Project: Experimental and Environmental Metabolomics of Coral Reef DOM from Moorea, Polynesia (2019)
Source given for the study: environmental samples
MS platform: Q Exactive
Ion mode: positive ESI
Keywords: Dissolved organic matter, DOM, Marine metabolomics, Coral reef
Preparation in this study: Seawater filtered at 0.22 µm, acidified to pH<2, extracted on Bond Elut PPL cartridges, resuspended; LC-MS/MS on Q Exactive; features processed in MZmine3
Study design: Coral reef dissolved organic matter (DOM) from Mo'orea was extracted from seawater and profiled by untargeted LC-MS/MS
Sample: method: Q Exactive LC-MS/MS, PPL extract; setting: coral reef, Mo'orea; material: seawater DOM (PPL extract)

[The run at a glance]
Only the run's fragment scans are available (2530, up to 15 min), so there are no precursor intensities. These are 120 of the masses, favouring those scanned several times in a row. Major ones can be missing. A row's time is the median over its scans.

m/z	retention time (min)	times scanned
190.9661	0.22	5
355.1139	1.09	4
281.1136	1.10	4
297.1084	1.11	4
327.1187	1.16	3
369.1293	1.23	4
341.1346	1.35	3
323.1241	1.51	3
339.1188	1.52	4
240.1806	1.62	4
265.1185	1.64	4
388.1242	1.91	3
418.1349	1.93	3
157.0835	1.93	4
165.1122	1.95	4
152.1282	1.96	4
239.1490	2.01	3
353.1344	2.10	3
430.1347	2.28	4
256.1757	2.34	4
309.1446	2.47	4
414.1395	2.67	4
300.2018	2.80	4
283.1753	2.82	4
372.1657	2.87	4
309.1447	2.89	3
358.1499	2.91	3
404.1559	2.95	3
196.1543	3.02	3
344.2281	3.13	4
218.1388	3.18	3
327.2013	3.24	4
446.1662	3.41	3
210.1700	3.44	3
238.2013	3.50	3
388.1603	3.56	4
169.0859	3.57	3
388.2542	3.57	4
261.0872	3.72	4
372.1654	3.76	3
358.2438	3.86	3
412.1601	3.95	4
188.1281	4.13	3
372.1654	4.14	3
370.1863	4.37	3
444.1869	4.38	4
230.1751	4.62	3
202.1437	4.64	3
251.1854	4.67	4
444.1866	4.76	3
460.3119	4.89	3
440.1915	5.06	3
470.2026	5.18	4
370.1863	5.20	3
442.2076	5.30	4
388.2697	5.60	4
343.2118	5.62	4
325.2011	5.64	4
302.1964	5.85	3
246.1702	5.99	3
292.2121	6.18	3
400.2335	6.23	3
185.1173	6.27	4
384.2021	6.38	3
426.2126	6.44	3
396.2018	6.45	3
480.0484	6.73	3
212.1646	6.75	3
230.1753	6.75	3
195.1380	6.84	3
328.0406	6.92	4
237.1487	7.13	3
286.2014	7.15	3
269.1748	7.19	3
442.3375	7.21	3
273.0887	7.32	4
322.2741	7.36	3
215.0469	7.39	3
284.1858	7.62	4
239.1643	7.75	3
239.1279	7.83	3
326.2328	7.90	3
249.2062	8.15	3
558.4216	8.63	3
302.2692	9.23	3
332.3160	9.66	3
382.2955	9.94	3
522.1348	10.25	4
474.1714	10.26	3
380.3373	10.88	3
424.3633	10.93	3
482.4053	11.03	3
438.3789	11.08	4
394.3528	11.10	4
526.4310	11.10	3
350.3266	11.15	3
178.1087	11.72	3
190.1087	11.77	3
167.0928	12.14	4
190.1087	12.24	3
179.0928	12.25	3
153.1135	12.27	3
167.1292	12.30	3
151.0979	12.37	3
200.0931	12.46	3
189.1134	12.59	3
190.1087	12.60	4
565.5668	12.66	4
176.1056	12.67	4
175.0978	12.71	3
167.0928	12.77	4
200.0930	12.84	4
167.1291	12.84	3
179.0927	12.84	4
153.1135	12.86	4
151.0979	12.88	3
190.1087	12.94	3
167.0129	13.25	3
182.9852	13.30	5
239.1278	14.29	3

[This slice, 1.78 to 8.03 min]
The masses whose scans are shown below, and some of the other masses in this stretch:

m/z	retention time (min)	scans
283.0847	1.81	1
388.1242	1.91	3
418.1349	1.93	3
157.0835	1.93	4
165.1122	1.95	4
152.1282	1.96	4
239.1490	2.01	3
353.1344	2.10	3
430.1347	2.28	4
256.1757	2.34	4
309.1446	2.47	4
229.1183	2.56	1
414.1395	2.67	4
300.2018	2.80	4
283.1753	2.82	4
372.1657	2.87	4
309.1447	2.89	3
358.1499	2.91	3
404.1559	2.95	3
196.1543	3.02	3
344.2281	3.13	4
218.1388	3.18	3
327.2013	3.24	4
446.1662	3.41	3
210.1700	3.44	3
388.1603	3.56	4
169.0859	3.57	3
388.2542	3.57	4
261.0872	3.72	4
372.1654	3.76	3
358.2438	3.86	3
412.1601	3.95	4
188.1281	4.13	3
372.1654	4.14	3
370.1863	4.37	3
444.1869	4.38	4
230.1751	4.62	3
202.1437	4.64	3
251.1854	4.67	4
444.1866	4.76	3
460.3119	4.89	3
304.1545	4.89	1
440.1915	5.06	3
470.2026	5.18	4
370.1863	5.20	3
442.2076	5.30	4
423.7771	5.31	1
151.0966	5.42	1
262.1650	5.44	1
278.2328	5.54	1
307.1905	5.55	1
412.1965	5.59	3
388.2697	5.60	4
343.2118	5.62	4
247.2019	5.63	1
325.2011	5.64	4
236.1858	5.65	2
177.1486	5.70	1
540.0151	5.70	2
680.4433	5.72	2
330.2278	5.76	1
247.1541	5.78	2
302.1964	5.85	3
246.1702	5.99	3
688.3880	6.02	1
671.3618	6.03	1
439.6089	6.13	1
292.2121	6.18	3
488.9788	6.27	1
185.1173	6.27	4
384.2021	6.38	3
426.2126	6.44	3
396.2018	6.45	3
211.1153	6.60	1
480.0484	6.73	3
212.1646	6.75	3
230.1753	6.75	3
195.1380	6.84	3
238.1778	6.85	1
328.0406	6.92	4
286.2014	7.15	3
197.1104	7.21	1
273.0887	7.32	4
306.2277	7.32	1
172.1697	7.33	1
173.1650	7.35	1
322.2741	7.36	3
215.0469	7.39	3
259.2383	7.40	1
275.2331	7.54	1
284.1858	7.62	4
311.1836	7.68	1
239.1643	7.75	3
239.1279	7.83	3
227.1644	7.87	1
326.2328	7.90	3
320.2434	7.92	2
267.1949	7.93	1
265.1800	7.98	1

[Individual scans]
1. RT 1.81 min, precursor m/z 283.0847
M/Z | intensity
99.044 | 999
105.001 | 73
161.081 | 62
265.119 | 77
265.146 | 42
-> C10H19O7S+; most likely C10H18O7S as [M+H]+. No structure assigned. Confidence 0.75.
Peaks: 99.044: C5H7O2+ | 105.001: C3H5O2S+ | 161.081: C7H13O4+

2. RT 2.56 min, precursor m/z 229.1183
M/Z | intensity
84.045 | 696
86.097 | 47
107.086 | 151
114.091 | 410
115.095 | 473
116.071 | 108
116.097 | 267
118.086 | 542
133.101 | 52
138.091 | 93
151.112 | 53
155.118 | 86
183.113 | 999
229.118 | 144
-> Tentatively Pyroglutamylvaline, CC(C)C(NC(=O)C1CCC(=O)N1)C(=O)O or a related isomer (C10H16N2O4, [M+H]+). Confidence 0.53. Class: Carboxylic acids and derivatives.
Peaks: 84.045: C4H6NO+ | 86.097: C5H12N+ | 107.086: C8H11+ | 114.091: C6H12NO+ | 116.071: C5H10NO2+ | 118.086: C5H12NO2+ | 138.091: C8H12NO+ loss of C2H5NO3 | 155.118: C8H15N2O+ loss of C2H2O3 | 183.113: C9H15N2O2+ loss of CH2O2 | 229.118: precursor

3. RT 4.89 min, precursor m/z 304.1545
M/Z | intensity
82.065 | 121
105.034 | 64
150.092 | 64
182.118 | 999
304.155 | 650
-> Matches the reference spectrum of Cocaine. Formula C17H21NO4, ion [M+H]+, structure COC(=O)C1C(OC(=O)c2ccccc2)CC2CCC1N2C. Class: Benzenoids / Benzene and substituted derivatives.
Peaks: 82.065: C5H8N+ | 105.034: C7H5O+ benzoyl | 150.092: C9H12NO+ | 182.118: C10H16NO2+ | 304.155: precursor

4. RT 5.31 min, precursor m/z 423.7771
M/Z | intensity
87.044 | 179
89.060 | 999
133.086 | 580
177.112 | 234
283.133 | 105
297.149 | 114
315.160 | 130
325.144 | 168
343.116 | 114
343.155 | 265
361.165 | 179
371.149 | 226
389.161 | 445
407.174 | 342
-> Low-mass fragments fit 133.086 C6H13O3+, 89.060 C4H9O2+, 87.044 C4H7O2+. Commonly read as 133.086 (polyethylene glycol unit), 89.060 (polyethylene glycol unit), though other structures fit. No formula scored well. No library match.

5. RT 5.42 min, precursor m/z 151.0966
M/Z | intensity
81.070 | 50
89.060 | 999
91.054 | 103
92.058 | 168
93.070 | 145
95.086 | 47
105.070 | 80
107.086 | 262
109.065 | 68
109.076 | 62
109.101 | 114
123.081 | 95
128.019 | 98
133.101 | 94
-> Tentatively Triethylene glycol, OCCOCCOCCO or a related isomer (C6H14O4, [M+H]+). Confidence 0.52. Class: Organooxygen compounds.
Peaks: 89.060: C4H9O2+ loss of C2H6O2
Candidates for C6H14O4 [M+H]+, with the chance of each: 0.45 Triethylene glycol, OCCOCCOCCO | 0.55 other

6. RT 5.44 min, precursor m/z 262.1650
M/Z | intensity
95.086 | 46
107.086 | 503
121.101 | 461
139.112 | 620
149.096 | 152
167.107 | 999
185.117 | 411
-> Ion formula C12H24NO5+; adduct and structure open. Confidence 1.00.
Peaks: 95.086: C7H11+ | 107.086: C8H11+ | 121.101: C9H13+ | 139.112: C9H15O+ | 149.096: C10H13O+ | 167.107: C10H15O2+ | 185.117: C10H17O3+ loss of C2H7NO2

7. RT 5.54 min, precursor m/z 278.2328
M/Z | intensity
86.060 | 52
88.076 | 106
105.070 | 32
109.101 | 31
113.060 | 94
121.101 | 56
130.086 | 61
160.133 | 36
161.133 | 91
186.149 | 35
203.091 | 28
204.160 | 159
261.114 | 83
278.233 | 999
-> Tentatively 1-butoxy-3-[(3-butoxy-2-hydroxypropyl)amino]propan-2-ol, CCCCOCC(O)CNCC(O)COCCCC or a related isomer (C14H31NO4, [M+H]+). Confidence 0.50.
Peaks: 86.060: C4H8NO+ | 88.076: C4H10NO+ | 105.070: C8H9+ | 109.101: C8H13+ | 113.060: C6H9O2+ | 121.101: C9H13+ | 130.086: C6H12NO2+ | 160.133: C8H18NO2+ | 161.133: C12H17+ | 204.160: C10H22NO3+ loss of C4H10O | 278.233: precursor
Candidates for C14H31NO4 [M+H]+, with the chance of each: 0.27 1-butoxy-3-[(3-butoxy-2-hydroxypropyl)amino]propan-2-ol, CCCCOCC(O)CNCC(O)COCCCC | 0.73 other

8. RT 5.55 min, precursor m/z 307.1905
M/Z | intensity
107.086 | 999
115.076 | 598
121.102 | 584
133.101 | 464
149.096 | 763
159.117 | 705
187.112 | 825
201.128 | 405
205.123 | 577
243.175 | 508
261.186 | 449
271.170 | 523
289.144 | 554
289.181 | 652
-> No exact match. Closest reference: Damsin, C=C1C(=O)OC2C1CCC(C)C1CCC(=O)C12C ([M+H]+ 249.1485), shifted by +58.0419 (+C3H6O). Formula C18H26O4, [M+H]+. The formula is firmer than the structure.
Peaks: 107.086: C8H11+ | 121.102: C9H13+ | 133.101: C10H13+ | 149.096: C10H13O+ | 159.117: C12H15+ | 187.112: C13H15O+ | 201.128: C14H17O+ | 205.123: C13H17O2+ | 243.175: C17H23O+ loss of CH2O2 + H2O | 261.186: C17H25O2+ loss of CH2O2 | 271.170: C18H23O2+ loss of 2 H2O | 289.181: C18H25O3+ loss of H2O

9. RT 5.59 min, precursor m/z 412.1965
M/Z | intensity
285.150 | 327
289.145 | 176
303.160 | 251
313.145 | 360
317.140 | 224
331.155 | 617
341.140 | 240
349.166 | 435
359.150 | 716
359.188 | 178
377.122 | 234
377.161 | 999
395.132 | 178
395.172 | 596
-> C20H30NO8+; most likely C20H26O8 as [M+NH4]+. No structure assigned.

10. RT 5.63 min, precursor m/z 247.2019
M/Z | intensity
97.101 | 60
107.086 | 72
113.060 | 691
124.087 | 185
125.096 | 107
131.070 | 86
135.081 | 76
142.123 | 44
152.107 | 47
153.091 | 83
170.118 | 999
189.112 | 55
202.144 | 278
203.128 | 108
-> Losses from the precursor: C2H7N to 202.144. Low-mass fragments fit 131.070 C6H11O3+, 125.096 C8H13O+, 97.101 C7H13+. Ranked ion formulas (unconfirmed): C12H27N2O3+, score 0.33. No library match.

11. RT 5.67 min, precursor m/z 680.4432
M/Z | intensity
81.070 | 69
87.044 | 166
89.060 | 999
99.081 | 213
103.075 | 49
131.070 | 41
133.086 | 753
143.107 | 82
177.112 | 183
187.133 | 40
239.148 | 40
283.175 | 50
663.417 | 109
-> Tentatively OCCOCCOCCOCCOCCOCCOCCCCOCCOCCOCCOCCOCCOCCOCCO or a related isomer (C30H62O15, [M+NH4]+). Confidence 0.52. Class: Organooxygen compounds.
Peaks: 81.070: C6H9+ | 87.044: C4H7O2+ | 89.060: C4H9O2+ | 99.081: C6H11O+ | 103.075: C5H11O2+ | 131.070: C6H11O3+ | 133.086: C6H13O3+ | 143.107: C8H15O2+ | 177.112: C8H17O4+ | 187.133: C10H19O3+ | 239.148: C10H23O6+ | 283.175: C12H27O7+ | 663.417: C30H63O15+ loss of NH3

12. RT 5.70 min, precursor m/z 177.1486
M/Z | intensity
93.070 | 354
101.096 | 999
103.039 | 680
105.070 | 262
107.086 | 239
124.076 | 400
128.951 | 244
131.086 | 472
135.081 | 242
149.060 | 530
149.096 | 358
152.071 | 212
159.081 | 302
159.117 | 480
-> C9H21O3+; most likely C9H20O3 as [M+H]+. No structure assigned. Some main peaks are unassigned, so the spectrum may be mixed.

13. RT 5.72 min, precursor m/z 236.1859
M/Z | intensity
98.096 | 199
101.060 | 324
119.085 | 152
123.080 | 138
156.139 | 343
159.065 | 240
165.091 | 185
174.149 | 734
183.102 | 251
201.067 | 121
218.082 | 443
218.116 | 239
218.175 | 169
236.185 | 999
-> Best ion formula, uncertain: C11H26NO4+. Confidence 0.82.
Peaks: 98.096: C6H12N+ | 101.060: C5H9O2+ | 119.085: C9H11+ | 123.080: C8H11O+ | 156.139: C9H18NO+ | 174.149: C9H20NO2+ loss of C2H6O2 | 218.175: C11H24NO3+ loss of H2O | 236.185: precursor

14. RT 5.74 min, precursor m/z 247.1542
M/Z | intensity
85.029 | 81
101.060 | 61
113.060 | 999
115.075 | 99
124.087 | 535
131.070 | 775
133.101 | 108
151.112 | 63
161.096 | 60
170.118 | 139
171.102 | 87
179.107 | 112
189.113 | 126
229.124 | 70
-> C12H23O5+; most likely C12H22O5 as [M+H]+. No structure assigned. Confidence 0.92.
Peaks: 85.029: C4H5O2+ | 101.060: C5H9O2+ | 113.060: C6H9O2+ | 115.075: C6H11O2+ | 131.070: C6H11O3+ | 133.101: C10H13+ | 151.112: C10H15O+ | 161.096: C11H13O+ | 171.102: C9H15O3+ loss of C3H8O2 | 179.107: C11H15O2+ | 189.113: C9H17O4+ loss of C3H6O

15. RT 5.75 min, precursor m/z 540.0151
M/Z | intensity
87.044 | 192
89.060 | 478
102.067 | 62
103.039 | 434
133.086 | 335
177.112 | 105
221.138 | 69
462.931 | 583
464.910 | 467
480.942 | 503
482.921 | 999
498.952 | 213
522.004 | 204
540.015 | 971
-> Losses from the precursor: H2O to 522.004, C3H9N to 480.942. Low-mass fragments fit 133.086 C6H13O3+, 103.039 C4H7O3+, 89.060 C4H9O2+, 87.044 C4H7O2+. Commonly read as 133.086 (polyethylene glycol unit), 89.060 (polyethylene glycol unit), though other structures fit. No formula scored well. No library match.

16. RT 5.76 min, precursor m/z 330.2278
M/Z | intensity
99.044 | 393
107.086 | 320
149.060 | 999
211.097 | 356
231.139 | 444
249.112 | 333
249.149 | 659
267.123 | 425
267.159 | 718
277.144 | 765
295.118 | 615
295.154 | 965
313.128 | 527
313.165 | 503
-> Best ion formula, uncertain: C17H32NO5+. Confidence 0.85.
Peaks: 99.044: C5H7O2+ | 107.086: C8H11+ | 149.060: C9H9O2+ | 231.139: C15H19O2+ | 249.149: C15H21O3+ | 267.159: C15H23O4+

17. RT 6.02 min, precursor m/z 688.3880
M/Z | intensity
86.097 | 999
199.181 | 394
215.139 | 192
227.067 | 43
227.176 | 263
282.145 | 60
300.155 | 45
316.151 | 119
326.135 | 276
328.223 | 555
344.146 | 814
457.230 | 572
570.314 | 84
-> Best ion formula, uncertain: C28H63ClNO15+. This ion alone may not settle the call.

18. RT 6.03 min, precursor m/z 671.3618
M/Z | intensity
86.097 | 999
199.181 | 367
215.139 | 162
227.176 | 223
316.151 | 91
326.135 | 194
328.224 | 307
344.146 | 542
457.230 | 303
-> Low-mass fragments fit 86.097 C5H12N+. Commonly read as 86.097 (leucine or isoleucine immonium), though other structures fit. No formula scored well. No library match.

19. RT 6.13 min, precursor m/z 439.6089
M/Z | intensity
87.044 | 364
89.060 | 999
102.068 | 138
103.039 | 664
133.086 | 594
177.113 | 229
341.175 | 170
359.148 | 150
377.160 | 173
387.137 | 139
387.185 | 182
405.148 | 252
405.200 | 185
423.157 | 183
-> Low-mass fragments fit 133.086 C6H13O3+, 103.039 C4H7O3+, 89.060 C4H9O2+, 87.044 C4H7O2+. Commonly read as 133.086 (polyethylene glycol unit), 89.060 (polyethylene glycol unit), though other structures fit. No formula scored well. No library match.

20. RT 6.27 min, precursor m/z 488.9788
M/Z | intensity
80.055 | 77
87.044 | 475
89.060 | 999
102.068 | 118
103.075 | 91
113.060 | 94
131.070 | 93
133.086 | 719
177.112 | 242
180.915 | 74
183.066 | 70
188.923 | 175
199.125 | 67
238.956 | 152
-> Low-mass fragments fit 133.086 C6H13O3+, 131.070 C6H11O3+, 113.060 C6H9O2+, 103.075 C5H11O2+, 89.060 C4H9O2+, 87.044 C4H7O2+. Commonly read as 133.086 (polyethylene glycol unit), 89.060 (polyethylene glycol unit), though other structures fit. No formula scored well. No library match.

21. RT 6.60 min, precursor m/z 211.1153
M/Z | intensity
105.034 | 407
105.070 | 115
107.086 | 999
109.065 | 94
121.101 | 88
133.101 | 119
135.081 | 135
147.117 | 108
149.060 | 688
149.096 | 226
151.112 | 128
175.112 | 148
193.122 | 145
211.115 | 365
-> Best ion formula, uncertain: C12H19OS+. Confidence 0.51.
Peaks: 105.034: C7H5O+ | 105.070: C8H9+ | 107.086: C8H11+ | 109.065: C7H9O+ | 121.101: C9H13+ loss of C3H6OS | 133.101: C10H13+ loss of C2H6OS | 135.081: C9H11O+ loss of C3H8S | 147.117: C11H15+ loss of CH4OS | 149.096: C10H13O+ loss of C2H6S | 151.112: C10H15O+ loss of C2H4S | 175.112: C12H15O+ | 211.115: precursor

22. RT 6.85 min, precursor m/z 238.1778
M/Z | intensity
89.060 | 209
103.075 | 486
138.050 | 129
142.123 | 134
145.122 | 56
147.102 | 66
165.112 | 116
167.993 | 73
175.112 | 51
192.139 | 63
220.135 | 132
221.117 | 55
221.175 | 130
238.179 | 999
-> C12H25NNaO2+; most likely C12H25NO2 as [M+Na]+. No structure assigned. This ion alone may not settle the call. Confidence 0.83.
Peaks: 103.075: C5H11O2+ | 142.123: C8H16NO+ loss of C4H9NaO | 145.122: C8H17O2+ loss of C4H8NNa | 238.179: precursor

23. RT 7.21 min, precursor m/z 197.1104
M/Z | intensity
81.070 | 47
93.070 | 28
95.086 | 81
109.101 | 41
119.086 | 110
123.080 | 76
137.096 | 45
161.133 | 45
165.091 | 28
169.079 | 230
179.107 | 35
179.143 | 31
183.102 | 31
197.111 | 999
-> Losses from the precursor: C2H4 to 169.079. Low-mass fragments fit 161.133 C12H17+, 119.086 C9H11+, 109.101 C8H13+, 95.086 C7H11+, 93.070 C7H9+, 81.070 C6H9+. Ranked ion formulas (unconfirmed): C10H17N2S+, score 0.09. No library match.

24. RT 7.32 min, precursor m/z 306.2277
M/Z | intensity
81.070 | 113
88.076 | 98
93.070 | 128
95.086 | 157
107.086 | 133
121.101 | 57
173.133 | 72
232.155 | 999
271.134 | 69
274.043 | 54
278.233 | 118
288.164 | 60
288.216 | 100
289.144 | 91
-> Ion formula C15H32NO5+; adduct and structure open. This scan alone may not settle the call. Confidence 0.95.
Peaks: 81.070: C6H9+ | 93.070: C7H9+ | 95.086: C7H11+ | 107.086: C8H11+ | 121.101: C9H13+ | 173.133: C13H17+ | 232.155: C11H22NO4+ loss of C4H10O | 278.233: C14H32NO4+ loss of CO

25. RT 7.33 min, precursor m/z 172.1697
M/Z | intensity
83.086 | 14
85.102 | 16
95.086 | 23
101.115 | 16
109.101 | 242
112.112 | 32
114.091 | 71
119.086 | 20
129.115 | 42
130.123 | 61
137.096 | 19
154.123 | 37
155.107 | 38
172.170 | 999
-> C10H22NO+; most likely C10H21NO as [M+H]+. No structure assigned. Confidence 0.77.
Peaks: 83.086: C6H11+ loss of C4H11NO | 85.102: C6H13+ loss of C4H9NO | 95.086: C7H11+ | 109.101: C8H13+ | 112.112: C7H14N+ loss of C3H8O | 114.091: C6H12NO+ loss of C4H10 | 130.123: C7H16NO+ loss of C3H6 | 172.170: precursor

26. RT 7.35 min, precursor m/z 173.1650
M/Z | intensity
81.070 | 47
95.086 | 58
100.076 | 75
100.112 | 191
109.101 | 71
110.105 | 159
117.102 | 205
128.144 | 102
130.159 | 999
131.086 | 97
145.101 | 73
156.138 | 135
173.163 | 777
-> Losses from the precursor: NH3 to 156.138, HNCO to 130.159, CH3NO to 128.144, C4H8 to 117.102. Ranked ion formulas (unconfirmed): C9H21N2O+, score 0.88. Top candidate: [M+H]+ of C9H20N2O. Assuming C9H21N2O+: peaks explained: 156.138 C9H18NO+, 130.159 C8H20N+, 128.144 C8H18N+, 117.102 C5H13N2O+, 109.101 C8H13+, 100.112 C6H14N+, 100.076 C5H10NO+, 95.086 C7H11+, 81.070 C6H9+. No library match.

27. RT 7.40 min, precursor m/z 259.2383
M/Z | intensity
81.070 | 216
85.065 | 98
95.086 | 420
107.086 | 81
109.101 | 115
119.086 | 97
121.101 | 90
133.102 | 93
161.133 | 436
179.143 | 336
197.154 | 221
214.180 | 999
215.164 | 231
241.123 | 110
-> Best ion formula, uncertain: C14H31N2O2+. This ion alone may not settle the call. Confidence 0.62.
Peaks: 81.070: C6H9+ | 85.065: C5H9O+ | 95.086: C7H11+ | 107.086: C8H11+ | 109.101: C8H13+ | 119.086: C9H11+ | 121.101: C9H13+ | 133.102: C10H13+ | 214.180: C12H24NO2+ loss of C2H7N

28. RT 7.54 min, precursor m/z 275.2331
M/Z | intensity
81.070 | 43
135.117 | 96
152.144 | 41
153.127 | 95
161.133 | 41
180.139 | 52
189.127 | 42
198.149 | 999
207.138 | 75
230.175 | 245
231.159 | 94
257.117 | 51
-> Best ion formula, uncertain: C14H31N2O3+. Confidence 0.67.
Peaks: 81.070: C6H9+ | 135.117: C10H15+ | 161.133: C12H17+ | 180.139: C11H18NO+ | 198.149: C11H20NO2+ | 230.175: C12H24NO3+ loss of C2H7N

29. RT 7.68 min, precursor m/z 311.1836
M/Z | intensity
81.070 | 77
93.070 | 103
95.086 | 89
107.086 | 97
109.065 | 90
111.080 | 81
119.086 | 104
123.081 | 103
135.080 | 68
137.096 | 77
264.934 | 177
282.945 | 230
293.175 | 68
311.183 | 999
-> Low-mass fragments fit 135.080 C9H11O+, 123.081 C8H11O+, 119.086 C9H11+, 111.080 C7H11O+, 109.065 C7H9O+, 107.086 C8H11+, 95.086 C7H11+, 93.070 C7H9+, 81.070 C6H9+. No formula scored well. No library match.

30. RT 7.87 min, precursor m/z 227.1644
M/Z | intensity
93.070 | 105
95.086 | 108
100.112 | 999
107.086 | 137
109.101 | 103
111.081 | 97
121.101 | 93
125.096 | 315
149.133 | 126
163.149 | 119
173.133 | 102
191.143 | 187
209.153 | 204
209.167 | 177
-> C13H23O3+; most likely C13H22O3 as [M+H]+. No structure assigned. Confidence 0.87.
Peaks: 93.070: C7H9+ | 95.086: C7H11+ | 107.086: C8H11+ | 109.101: C8H13+ | 111.081: C7H11O+ | 121.101: C9H13+ | 125.096: C8H13O+ | 149.133: C11H17+ loss of C2H6O3 | 163.149: C12H19+ loss of CH2O2 + H2O | 173.133: C13H17+ loss of 3 H2O | 191.143: C13H19O+ loss of 2 H2O | 209.153: C13H21O2+ loss of H2O

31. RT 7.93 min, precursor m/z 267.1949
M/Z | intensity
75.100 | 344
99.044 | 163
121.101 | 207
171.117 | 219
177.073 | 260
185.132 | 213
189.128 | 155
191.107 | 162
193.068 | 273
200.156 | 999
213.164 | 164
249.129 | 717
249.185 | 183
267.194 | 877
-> Best ion formula, uncertain: C16H27O3+. Confidence 0.72.
Peaks: 99.044: C5H7O2+ | 121.101: C9H13+ | 171.117: C13H15+ | 185.132: C14H17+ | 189.128: C13H17O+ | 200.156: C15H20+• | 213.164: C16H21+ loss of 3 H2O | 249.185: C16H25O2+ loss of H2O | 267.194: precursor

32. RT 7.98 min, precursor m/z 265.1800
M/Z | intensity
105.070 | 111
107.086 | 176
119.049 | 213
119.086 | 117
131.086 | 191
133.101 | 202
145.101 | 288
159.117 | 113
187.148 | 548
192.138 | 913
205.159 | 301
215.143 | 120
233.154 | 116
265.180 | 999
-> Ion formula C16H25O3+; adduct and structure open. Confidence 1.00.
Peaks: 105.070: C8H9+ | 107.086: C8H11+ | 119.049: C8H7O+ | 119.086: C9H11+ | 131.086: C10H11+ | 133.101: C10H13+ | 145.101: C11H13+ | 159.117: C12H15+ | 187.148: C14H19+ loss of C2H6O3 | 205.159: C14H21O+ loss of C2H4O2 | 215.143: C15H19O+ | 233.154: C15H21O2+ loss of CH4O | 265.180: precursor

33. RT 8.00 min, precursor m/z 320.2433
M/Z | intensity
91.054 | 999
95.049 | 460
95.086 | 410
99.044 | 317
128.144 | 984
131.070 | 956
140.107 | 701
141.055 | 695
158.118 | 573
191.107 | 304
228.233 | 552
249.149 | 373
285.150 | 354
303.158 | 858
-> Best ion formula, uncertain: C16H34NO5+. This ion alone may not settle the call. Confidence 0.88.
Peaks: 91.054: C7H7+ | 95.049: C6H7O+ | 95.086: C7H11+ | 99.044: C5H7O2+ | 128.144: C8H18N+ | 131.070: C6H11O3+ | 140.107: C8H14NO+ | 141.055: C7H9O3+ | 158.118: C8H16NO2+ | 228.233: C14H30NO+ loss of C2H4O4

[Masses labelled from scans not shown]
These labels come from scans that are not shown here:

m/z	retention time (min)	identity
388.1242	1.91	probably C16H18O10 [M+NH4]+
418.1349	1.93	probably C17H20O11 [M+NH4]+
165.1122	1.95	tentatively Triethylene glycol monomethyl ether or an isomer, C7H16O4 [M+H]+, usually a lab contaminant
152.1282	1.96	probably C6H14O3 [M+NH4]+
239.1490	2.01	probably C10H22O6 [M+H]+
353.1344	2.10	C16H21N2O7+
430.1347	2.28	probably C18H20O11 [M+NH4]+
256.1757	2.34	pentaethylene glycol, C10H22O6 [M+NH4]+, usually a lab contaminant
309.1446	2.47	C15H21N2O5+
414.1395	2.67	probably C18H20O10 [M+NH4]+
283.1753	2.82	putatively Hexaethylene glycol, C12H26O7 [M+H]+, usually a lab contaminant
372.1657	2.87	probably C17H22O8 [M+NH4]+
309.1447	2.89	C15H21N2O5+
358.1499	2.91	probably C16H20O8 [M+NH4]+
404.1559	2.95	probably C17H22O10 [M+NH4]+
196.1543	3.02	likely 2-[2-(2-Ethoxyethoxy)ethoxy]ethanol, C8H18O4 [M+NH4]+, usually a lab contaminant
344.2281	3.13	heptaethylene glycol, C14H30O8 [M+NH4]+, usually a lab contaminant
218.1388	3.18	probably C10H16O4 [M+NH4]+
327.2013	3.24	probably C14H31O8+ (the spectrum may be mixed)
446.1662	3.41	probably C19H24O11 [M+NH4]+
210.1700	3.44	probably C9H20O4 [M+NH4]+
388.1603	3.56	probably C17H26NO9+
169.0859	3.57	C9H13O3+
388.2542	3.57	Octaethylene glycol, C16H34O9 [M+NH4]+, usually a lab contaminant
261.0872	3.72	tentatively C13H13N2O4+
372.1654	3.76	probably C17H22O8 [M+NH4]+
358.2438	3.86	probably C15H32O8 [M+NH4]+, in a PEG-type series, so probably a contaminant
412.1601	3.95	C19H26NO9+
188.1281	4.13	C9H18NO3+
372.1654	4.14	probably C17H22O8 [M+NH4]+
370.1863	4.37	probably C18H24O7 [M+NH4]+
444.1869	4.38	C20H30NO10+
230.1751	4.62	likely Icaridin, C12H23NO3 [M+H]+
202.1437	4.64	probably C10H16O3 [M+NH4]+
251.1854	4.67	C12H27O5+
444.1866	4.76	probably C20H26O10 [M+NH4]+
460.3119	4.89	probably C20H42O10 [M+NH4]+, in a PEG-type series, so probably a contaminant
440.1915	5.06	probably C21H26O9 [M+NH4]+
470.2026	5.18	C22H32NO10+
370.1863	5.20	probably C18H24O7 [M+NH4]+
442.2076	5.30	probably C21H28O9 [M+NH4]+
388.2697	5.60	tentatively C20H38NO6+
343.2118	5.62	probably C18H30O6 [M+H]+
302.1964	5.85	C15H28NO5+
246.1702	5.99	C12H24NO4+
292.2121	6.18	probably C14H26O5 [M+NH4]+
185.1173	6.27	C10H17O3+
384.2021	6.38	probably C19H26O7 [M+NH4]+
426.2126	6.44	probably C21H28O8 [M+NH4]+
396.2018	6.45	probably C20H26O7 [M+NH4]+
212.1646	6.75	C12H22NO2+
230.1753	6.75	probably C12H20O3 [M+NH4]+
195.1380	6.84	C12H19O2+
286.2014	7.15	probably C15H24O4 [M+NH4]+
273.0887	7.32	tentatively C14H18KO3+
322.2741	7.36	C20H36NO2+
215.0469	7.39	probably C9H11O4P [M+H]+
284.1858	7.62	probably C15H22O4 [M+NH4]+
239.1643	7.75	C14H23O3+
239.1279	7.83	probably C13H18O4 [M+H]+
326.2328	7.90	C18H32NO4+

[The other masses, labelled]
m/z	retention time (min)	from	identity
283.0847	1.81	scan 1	probably C10H18O7S [M+H]+
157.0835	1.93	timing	probably [M+Na]+ of the molecule that gives 152.1282 (C6H14O3)
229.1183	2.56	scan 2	tentatively Pyroglutamylvaline or an isomer, C10H16N2O4 [M+H]+
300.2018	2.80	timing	probably [M+NH4]+ of the molecule that gives 283.1753 (putatively Hexaethylene glycol), usually a lab contaminant
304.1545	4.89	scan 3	putatively Cocaine, C17H21NO4 [M+H]+
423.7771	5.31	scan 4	unlabelled
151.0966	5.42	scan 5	tentatively Triethylene glycol or an isomer, C6H14O4 [M+H]+, usually a lab contaminant
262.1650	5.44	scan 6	C12H24NO5+
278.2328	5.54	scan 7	tentatively 1-butoxy-3-[(3-butoxy-2-hydroxypropyl)amino]propan-2-ol or an isomer, C14H31NO4 [M+H]+, usually a lab contaminant
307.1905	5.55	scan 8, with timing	probably [M+H-2H2O]+ of the molecule that gives 343.2118 (C18H30O6)
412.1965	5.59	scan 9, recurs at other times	probably C20H26O8 [M+NH4]+ (perhaps background, or a peak's tail)
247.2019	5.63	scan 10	unlabelled
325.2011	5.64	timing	probably [M+H-H2O]+ of the molecule that gives 343.2118 (C18H30O6)
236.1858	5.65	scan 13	tentatively C11H26NO4+
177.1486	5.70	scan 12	probably C9H20O3 [M+H]+ (the spectrum may be mixed)
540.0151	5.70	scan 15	unlabelled
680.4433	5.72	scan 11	tentatively OCCOCCOCCOCCOCCOCCOCCCCOCCOCCOCCOCCOCCOCCOCCO or an isomer, C30H62O15 [M+NH4]+, usually a lab contaminant
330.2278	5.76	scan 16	tentatively C17H32NO5+
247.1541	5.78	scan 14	probably C12H22O5 [M+H]+
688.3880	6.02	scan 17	tentatively C28H63ClNO15+
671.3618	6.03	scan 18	unlabelled
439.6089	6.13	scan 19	unlabelled
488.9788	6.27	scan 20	unlabelled
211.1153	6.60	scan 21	tentatively C12H19OS+
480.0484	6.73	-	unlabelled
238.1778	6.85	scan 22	probably C12H25NO2 [M+Na]+
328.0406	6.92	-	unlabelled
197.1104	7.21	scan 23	unlabelled
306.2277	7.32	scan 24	probably C15H32NO5+
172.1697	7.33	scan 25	probably C10H21NO [M+H]+
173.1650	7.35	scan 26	unlabelled
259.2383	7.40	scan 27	tentatively C14H31N2O2+
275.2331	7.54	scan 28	tentatively C14H31N2O3+
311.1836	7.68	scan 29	unlabelled
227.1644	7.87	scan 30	probably C13H22O3 [M+H]+
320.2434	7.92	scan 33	tentatively C16H34NO5+
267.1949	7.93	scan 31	tentatively C16H27O3+
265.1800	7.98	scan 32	C16H25O3+

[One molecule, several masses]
- At 1.96 min, 2 masses probably come from one molecule, C6H14O3: 152.1282 [M+NH4]+ and 157.0835 [M+Na]+.
- At 2.82 min, 2 masses probably come from one molecule, putatively Hexaethylene glycol (C12H26O7), usually a lab contaminant: 283.1753 [M+H]+ and 300.2018 [M+NH4]+.
- At 5.62 min, 3 masses probably come from one molecule, C18H30O6: 343.2118 [M+H]+, 325.2011 [M+H-H2O]+ and 307.1905 [M+H-2H2O]+.